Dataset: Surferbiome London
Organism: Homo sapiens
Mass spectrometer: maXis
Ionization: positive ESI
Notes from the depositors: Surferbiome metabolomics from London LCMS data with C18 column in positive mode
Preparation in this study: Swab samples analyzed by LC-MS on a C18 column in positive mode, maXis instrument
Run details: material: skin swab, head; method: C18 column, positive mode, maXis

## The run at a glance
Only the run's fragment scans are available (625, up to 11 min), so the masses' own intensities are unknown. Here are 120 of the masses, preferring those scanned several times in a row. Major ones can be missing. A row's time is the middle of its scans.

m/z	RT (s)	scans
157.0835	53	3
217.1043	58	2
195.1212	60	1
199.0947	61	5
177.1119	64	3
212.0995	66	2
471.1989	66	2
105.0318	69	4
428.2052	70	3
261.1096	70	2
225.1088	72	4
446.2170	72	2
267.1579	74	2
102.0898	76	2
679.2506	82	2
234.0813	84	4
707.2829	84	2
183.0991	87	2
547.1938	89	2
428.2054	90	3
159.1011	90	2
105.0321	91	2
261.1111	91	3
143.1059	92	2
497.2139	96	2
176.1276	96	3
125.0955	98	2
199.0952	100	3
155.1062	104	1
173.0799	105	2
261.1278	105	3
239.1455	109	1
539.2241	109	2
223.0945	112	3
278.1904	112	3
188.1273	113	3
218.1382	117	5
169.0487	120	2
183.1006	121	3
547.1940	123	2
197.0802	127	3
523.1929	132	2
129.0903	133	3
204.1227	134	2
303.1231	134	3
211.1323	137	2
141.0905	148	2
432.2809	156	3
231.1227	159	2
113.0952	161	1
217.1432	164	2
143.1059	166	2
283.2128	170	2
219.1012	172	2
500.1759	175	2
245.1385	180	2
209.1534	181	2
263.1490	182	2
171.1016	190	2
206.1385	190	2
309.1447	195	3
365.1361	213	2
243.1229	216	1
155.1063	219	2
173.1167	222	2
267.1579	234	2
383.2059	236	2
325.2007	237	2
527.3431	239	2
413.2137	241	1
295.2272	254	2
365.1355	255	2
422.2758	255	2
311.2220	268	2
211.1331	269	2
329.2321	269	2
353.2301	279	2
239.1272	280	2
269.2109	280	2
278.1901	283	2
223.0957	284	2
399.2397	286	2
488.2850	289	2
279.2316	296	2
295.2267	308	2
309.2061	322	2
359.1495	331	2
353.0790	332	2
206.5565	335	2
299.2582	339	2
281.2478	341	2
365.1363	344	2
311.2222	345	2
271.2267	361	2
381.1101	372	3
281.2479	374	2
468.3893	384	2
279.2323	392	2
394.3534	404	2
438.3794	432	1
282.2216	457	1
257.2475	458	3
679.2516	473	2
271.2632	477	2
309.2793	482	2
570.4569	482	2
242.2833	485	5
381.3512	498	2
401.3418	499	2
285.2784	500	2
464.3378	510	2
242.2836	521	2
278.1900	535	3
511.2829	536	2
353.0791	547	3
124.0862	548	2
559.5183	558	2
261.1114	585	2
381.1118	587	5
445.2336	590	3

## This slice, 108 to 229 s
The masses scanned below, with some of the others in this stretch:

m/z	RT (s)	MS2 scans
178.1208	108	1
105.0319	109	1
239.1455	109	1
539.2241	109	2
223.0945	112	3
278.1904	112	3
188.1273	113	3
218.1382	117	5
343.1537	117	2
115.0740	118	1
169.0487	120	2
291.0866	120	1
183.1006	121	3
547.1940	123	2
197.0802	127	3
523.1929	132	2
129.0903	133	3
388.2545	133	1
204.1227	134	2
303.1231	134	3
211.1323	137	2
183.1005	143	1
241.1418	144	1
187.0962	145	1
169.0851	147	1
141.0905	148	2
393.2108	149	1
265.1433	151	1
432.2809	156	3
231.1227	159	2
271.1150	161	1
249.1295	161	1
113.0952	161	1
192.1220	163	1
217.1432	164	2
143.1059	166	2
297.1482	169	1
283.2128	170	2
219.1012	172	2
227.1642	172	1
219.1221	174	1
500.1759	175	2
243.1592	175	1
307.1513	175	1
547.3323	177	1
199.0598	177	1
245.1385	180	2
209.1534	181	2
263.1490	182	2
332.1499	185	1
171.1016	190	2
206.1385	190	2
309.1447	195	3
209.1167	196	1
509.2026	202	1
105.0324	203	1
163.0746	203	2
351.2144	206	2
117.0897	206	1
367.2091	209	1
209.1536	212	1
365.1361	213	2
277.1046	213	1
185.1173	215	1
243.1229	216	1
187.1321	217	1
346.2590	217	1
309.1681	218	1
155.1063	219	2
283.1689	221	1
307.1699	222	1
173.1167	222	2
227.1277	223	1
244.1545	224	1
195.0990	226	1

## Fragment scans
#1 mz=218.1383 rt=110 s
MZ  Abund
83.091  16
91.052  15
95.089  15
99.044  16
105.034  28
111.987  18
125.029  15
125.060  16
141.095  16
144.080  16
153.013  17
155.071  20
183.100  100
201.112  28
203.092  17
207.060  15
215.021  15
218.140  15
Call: Composition C10H20NO4+; not identified further. Much of the strong signal is not assigned to this ion.

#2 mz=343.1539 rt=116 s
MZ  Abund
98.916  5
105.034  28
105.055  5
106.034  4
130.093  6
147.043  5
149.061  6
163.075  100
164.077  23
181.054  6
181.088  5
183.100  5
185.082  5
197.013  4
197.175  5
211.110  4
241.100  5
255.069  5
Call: [M+H]+ of C20H22O5; best candidate, uncertain: Di(propylene glycol) dibenzoate, CC(COCC(C)OC(=O)c1ccccc1)OC(=O)c1ccccc1.
Structure candidates for C20H22O5 [M+H]+, most likely first: Di(propylene glycol) dibenzoate, CC(COCC(C)OC(=O)c1ccccc1)OC(=O)c1ccccc1, p=54% | 2-(2-benzoyloxypropoxy)propyl benzoate, CC(COC(=O)c1ccccc1)OCC(C)OC(=O)c1ccccc1, p=10% | 3-(3-benzoyloxypropoxy)propyl benzoate, O=C(OCCCOCCCOC(=O)c1ccccc1)c1ccccc1, p=6% | not listed, p=30%
Peak assignments: 241.100 C19H13+ | 211.110 C15H15O+ (C5H8O4 lost) | 163.075 C10H11O2+ (C10H12O3 lost) | 147.043 C9H7O2+ (C11H16O3 lost) | 105.055 C4H9O3+ | 105.034 C7H5O+

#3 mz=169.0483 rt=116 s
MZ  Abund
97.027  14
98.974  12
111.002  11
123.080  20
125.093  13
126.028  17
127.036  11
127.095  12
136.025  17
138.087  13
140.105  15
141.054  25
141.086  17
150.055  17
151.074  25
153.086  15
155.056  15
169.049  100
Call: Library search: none. No formula scored well. Losses from the precursor: CO to 141.054.

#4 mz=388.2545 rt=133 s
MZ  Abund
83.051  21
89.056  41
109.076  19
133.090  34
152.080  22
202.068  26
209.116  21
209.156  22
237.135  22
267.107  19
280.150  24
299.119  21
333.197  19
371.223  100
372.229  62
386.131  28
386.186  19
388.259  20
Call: Best ion formula, uncertain: C16H38NO9+. The call may need more than this one scan. Much of the strong signal is not assigned to this ion.

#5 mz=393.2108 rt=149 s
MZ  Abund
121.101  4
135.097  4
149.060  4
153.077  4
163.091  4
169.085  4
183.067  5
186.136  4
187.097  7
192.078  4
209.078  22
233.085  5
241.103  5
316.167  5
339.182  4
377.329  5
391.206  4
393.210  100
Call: Best ion formula, uncertain: C16H34NaO9+. This ion alone may not settle the call.

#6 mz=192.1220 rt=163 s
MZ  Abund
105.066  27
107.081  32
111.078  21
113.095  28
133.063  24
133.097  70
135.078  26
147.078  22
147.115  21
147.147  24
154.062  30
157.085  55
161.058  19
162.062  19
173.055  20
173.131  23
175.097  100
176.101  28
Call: Composition C8H18NO4+; not identified further. A better scan would help confirm this. Much of the strong signal is not assigned to this ion.

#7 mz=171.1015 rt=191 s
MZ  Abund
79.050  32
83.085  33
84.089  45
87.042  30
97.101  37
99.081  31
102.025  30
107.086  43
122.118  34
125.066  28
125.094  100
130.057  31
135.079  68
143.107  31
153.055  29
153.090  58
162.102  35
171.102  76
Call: Composition C9H15O3+; not identified further. Possibly formed in the source.

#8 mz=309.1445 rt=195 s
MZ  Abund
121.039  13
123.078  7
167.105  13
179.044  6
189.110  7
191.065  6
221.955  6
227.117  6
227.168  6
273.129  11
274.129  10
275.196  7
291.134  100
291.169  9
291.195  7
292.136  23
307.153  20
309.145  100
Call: Best ion formula, uncertain: C15H21N2O5+.
Peak assignments: 309.145 C15H21N2O5+ (precursor) | 291.134 C15H19N2O4+ (H2O lost) | 274.129 C15H18N2O3+• | 227.117 C14H15N2O+ | 191.065 C6H11N2O5+ (C9H10 lost) | 189.110 C9H17O4+ (C6H4N2O lost) | 179.044 C8H7N2O3+ (C7H14O2 lost) | 167.105 C10H15O2+ (C5H6N2O3 lost) | 121.039 C6H5N2O+ (C9H16O4 lost)

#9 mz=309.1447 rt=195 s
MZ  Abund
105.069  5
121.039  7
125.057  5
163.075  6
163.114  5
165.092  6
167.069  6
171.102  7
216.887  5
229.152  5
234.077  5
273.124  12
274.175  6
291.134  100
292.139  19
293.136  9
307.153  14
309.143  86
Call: Ion C15H21N2O5+, likely [M+H]+ of C15H20N2O5; structure open. A better scan would help confirm this.
Peak assignments: 309.143 C15H21N2O5+ (precursor) | 291.134 C15H19N2O4+ (H2O lost) | 171.102 C9H15O3+ (C6H6N2O2 lost) | 167.069 C9H11O3+ (C6H10N2O2 lost) | 163.075 C10H11O2+ (C5H10N2O3 lost) | 121.039 C6H5N2O+ (C9H16O4 lost) | 105.069 C8H9+

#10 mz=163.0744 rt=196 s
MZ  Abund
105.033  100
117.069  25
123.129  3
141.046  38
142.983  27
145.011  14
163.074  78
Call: Ion C10H11O2+, likely [M+H]+ of C10H10O2; structure open. A better scan would help confirm this.
Structure candidates for C10H10O2 [M+H]+, most likely first: Benzoylacetone, CC(=O)CC(=O)c1ccccc1, p=25% | 1-(7-methoxycyclohepta-1,3,4,6-tetraen-1-yl)ethanone, COC1=CC=C=CC=C1C(C)=O, p=9% | Allyl benzoate, C=CCOC(=O)c1ccccc1, p=9% | not listed, p=57%
Peak assignments: 163.074 C10H11O2+ (precursor) | 117.069 C9H9+ (CH2O2 lost) | 105.033 C7H5O+ (C3H6O lost)

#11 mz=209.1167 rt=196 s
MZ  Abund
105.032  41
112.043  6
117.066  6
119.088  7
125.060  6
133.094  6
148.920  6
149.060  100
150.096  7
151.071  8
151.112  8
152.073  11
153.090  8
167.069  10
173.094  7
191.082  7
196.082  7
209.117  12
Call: Ion C12H17O3+, likely [M+H]+ of C12H16O3; structure open.
Structure candidates for C12H16O3 [M+H]+, most likely first: 2-propan-2-yloxyethyl benzoate, CC(C)OCCOC(=O)c1ccccc1, p=20% | not listed, p=80%
Peak assignments: 209.117 C12H17O3+ (precursor) | 173.094 C12H13O+ (2 H2O lost) | 167.069 C9H11O3+ (C3H6 lost) | 153.090 C9H13O2+ (C3H4O lost) | 151.112 C10H15O+ (C2H2O2 lost) | 149.060 C9H9O2+ (C3H8O lost) | 125.060 C7H9O2+ (C5H8O lost)

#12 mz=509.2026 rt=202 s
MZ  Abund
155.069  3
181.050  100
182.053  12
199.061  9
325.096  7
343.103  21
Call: Ion C25H33O11+, likely [M+H]+ of C25H32O11; structure open. Likely class: Tannins. A better scan would help confirm this.
Peak assignments: 199.061 C9H11O5+ | 181.050 C9H9O4+

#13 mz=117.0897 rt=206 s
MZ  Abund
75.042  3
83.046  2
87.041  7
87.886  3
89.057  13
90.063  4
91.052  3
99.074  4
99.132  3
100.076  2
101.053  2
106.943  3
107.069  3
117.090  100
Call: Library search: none. No formula scored well. Losses from the precursor: C2H4 to 89.057, C3H6 to 75.042.

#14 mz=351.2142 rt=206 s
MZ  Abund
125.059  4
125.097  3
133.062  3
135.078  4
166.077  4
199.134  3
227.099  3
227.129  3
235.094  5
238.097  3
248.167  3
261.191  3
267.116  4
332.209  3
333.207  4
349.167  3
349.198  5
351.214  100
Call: Best ion formula, uncertain: C18H32NaO5+. This ion alone may not settle the call.

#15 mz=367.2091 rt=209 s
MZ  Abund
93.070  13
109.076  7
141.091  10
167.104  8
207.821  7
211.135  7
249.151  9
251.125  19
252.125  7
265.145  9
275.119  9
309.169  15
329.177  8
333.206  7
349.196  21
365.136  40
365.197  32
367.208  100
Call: Best ion formula, uncertain: C18H32NaO6+. A better scan would help confirm this.

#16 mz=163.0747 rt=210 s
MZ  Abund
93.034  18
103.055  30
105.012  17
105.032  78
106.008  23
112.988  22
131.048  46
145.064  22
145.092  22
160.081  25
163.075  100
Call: Composition C10H11O2+; not identified further. A better scan would help confirm this.

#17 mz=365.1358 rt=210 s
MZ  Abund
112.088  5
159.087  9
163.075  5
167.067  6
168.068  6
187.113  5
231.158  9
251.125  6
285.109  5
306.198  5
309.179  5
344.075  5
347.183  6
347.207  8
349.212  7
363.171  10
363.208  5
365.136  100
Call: Best ion formula, uncertain: C20H22NaO5+. This ion alone may not settle the call.

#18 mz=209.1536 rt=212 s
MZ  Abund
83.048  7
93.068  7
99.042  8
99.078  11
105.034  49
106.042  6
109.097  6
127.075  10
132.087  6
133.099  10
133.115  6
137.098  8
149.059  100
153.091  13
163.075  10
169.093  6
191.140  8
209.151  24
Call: Best ion formula, uncertain: C13H21O2+. Much of the strong signal is not assigned to this ion.

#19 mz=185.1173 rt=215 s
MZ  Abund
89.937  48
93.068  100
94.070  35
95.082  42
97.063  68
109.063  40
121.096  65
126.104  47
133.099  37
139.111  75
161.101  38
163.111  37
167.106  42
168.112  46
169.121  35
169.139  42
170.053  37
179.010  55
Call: Ion C10H17O3+, likely [M+H]+ of C10H16O3; structure open. Much of the strong signal is not assigned to this ion.

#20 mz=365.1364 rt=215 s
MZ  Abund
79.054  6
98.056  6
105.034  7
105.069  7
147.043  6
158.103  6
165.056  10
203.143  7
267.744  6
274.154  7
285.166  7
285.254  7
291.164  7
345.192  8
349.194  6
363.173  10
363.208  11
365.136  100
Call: Composition C20H22NaO5+; not identified further. This ion alone may not settle the call.

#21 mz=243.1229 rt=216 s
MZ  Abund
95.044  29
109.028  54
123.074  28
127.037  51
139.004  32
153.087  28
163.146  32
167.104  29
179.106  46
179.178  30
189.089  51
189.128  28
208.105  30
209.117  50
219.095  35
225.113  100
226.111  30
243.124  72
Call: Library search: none. No formula scored well. Losses from the precursor: 3 H2O to 189.089, CH2O2 + H2O to 179.106.

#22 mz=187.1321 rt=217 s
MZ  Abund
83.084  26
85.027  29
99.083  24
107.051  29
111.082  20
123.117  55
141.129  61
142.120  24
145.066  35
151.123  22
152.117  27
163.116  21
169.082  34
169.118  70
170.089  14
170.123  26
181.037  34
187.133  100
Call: Composition C10H19O3+; not identified further. A better scan would help confirm this.

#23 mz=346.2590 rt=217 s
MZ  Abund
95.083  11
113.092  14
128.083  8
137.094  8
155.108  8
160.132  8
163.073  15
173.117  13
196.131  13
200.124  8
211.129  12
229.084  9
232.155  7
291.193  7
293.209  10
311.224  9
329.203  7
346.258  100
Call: Best ion formula, uncertain: C18H36NO5+. A better scan would help confirm this.

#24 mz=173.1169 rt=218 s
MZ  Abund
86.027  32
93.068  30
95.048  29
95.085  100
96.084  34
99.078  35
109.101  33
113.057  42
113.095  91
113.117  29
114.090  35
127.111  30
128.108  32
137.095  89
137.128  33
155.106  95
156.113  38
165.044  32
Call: Best ion formula, uncertain: C9H17O3+. A better scan would help confirm this.

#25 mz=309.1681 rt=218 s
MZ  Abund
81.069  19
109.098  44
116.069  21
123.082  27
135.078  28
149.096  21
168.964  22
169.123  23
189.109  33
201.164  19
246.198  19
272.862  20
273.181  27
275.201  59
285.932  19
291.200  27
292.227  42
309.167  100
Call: Best ion formula, uncertain: C17H25O5+. The call may need more than this one scan. Much of the strong signal is not assigned to this ion.

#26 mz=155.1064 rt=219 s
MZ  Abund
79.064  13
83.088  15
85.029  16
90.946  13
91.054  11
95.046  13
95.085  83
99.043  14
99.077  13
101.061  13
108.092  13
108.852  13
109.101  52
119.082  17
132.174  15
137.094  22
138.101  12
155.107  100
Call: Composition C9H15O2+; not identified further.

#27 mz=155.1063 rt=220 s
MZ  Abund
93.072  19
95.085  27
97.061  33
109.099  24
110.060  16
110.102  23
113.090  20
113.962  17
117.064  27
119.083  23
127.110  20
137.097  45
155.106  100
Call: Ion C9H15O2+, likely [M+H]+ of C9H14O2; structure open.

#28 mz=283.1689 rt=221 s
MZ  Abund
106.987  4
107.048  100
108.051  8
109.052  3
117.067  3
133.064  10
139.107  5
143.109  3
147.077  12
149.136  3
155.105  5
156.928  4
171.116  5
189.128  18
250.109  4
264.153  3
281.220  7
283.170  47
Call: Ion C19H23O2+, likely [M+H]+ of C19H22O2; structure open.
Peak assignments: 283.170 C19H23O2+ (precursor) | 171.116 C13H15+ (C6H8O2 lost) | 155.105 C9H15O2+ (C10H8 lost) | 133.064 C9H9O+ (C10H14O lost) | 107.048 C7H7O+ (C12H16O lost)

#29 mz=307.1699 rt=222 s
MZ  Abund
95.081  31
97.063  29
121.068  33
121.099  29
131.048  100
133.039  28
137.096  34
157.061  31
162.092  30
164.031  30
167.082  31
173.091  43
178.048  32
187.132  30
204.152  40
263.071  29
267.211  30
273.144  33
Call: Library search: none. No formula scored well. Low-mass fragments fit 137.096 C9H13O+.

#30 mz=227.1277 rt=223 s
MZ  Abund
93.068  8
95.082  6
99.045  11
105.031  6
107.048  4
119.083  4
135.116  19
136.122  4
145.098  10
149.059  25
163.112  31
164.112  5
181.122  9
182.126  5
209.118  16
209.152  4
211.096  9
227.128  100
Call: Composition C12H19O4+; not identified further. A better scan would help confirm this.

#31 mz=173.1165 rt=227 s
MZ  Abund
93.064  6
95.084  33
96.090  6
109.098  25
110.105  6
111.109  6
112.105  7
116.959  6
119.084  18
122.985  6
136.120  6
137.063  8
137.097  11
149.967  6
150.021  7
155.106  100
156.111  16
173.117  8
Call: Best ion formula, uncertain: C9H17O3+. A better scan would help confirm this.

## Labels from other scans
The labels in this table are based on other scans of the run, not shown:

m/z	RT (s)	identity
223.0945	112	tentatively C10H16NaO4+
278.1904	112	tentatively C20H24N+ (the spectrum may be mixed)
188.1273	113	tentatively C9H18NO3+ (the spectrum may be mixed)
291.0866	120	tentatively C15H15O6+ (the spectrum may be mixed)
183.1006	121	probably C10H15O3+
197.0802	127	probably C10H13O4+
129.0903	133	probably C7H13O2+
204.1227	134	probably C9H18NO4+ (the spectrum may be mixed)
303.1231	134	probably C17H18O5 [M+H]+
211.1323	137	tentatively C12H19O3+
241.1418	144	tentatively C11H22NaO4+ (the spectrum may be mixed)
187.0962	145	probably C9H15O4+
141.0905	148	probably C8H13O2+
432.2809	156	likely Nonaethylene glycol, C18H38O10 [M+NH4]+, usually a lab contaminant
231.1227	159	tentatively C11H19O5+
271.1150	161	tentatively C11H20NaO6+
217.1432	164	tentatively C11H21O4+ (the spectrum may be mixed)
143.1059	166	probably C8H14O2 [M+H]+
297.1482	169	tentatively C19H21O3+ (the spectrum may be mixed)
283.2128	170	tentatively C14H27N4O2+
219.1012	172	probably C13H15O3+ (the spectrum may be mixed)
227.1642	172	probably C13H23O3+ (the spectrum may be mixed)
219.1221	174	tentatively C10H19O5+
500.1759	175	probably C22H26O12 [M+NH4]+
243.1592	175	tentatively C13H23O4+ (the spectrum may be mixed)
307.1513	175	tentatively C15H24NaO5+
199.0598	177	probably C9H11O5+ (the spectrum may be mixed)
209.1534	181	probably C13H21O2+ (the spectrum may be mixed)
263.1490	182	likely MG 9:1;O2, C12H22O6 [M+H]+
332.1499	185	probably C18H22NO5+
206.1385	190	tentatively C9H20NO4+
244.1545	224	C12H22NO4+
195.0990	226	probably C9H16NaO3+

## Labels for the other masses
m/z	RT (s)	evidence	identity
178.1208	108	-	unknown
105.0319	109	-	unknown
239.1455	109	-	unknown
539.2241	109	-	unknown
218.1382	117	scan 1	probably C10H20NO4+ (the spectrum may be mixed)
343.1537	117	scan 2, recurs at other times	tentatively Di(propylene glycol) dibenzoate, C20H22O5 [M+H]+, usually a lab contaminant (perhaps background, or a peak's tail)
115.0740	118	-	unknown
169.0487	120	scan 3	unknown
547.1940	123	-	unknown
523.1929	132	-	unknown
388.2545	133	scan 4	tentatively C16H38NO9+ (the spectrum may be mixed)
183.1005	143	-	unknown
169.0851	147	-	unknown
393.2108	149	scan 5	tentatively C16H34NaO9+
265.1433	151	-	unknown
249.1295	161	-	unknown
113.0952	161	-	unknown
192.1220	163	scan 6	probably C8H18NO4+ (the spectrum may be mixed)
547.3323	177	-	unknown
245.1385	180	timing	probably [M+H-H2O]+ of the molecule that gives 263.1490 (likely MG 9:1;O2)
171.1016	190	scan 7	probably C9H15O3+
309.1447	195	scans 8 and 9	probably C15H20N2O5 [M+H]+
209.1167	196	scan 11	probably C12H16O3 [M+H]+
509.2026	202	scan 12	probably C25H32O11 [M+H]+
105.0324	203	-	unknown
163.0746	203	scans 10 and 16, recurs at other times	probably C10H10O2 [M+H]+ (perhaps background, or a peak's tail)
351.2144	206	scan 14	tentatively C18H32NaO5+
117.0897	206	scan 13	unknown
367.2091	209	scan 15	tentatively C18H32NaO6+
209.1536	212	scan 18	tentatively C13H21O2+ (the spectrum may be mixed)
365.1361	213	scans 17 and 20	tentatively C20H22NaO5+
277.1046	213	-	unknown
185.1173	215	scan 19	probably C10H16O3 [M+H]+ (the spectrum may be mixed)
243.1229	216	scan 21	unknown
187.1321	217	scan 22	probably C10H19O3+
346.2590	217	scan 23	tentatively C18H36NO5+
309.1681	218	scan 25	tentatively C17H25O5+ (the spectrum may be mixed)
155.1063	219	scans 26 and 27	probably C9H14O2 [M+H]+
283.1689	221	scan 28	probably C19H22O2 [M+H]+
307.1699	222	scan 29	unknown
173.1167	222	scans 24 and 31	tentatively C9H17O3+
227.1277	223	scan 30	probably C12H19O4+

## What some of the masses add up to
- At 182 s, 2 masses probably come from one molecule, likely MG 9:1;O2 (C12H22O6): 263.1490 [M+H]+ and 245.1385 [M+H-H2O]+.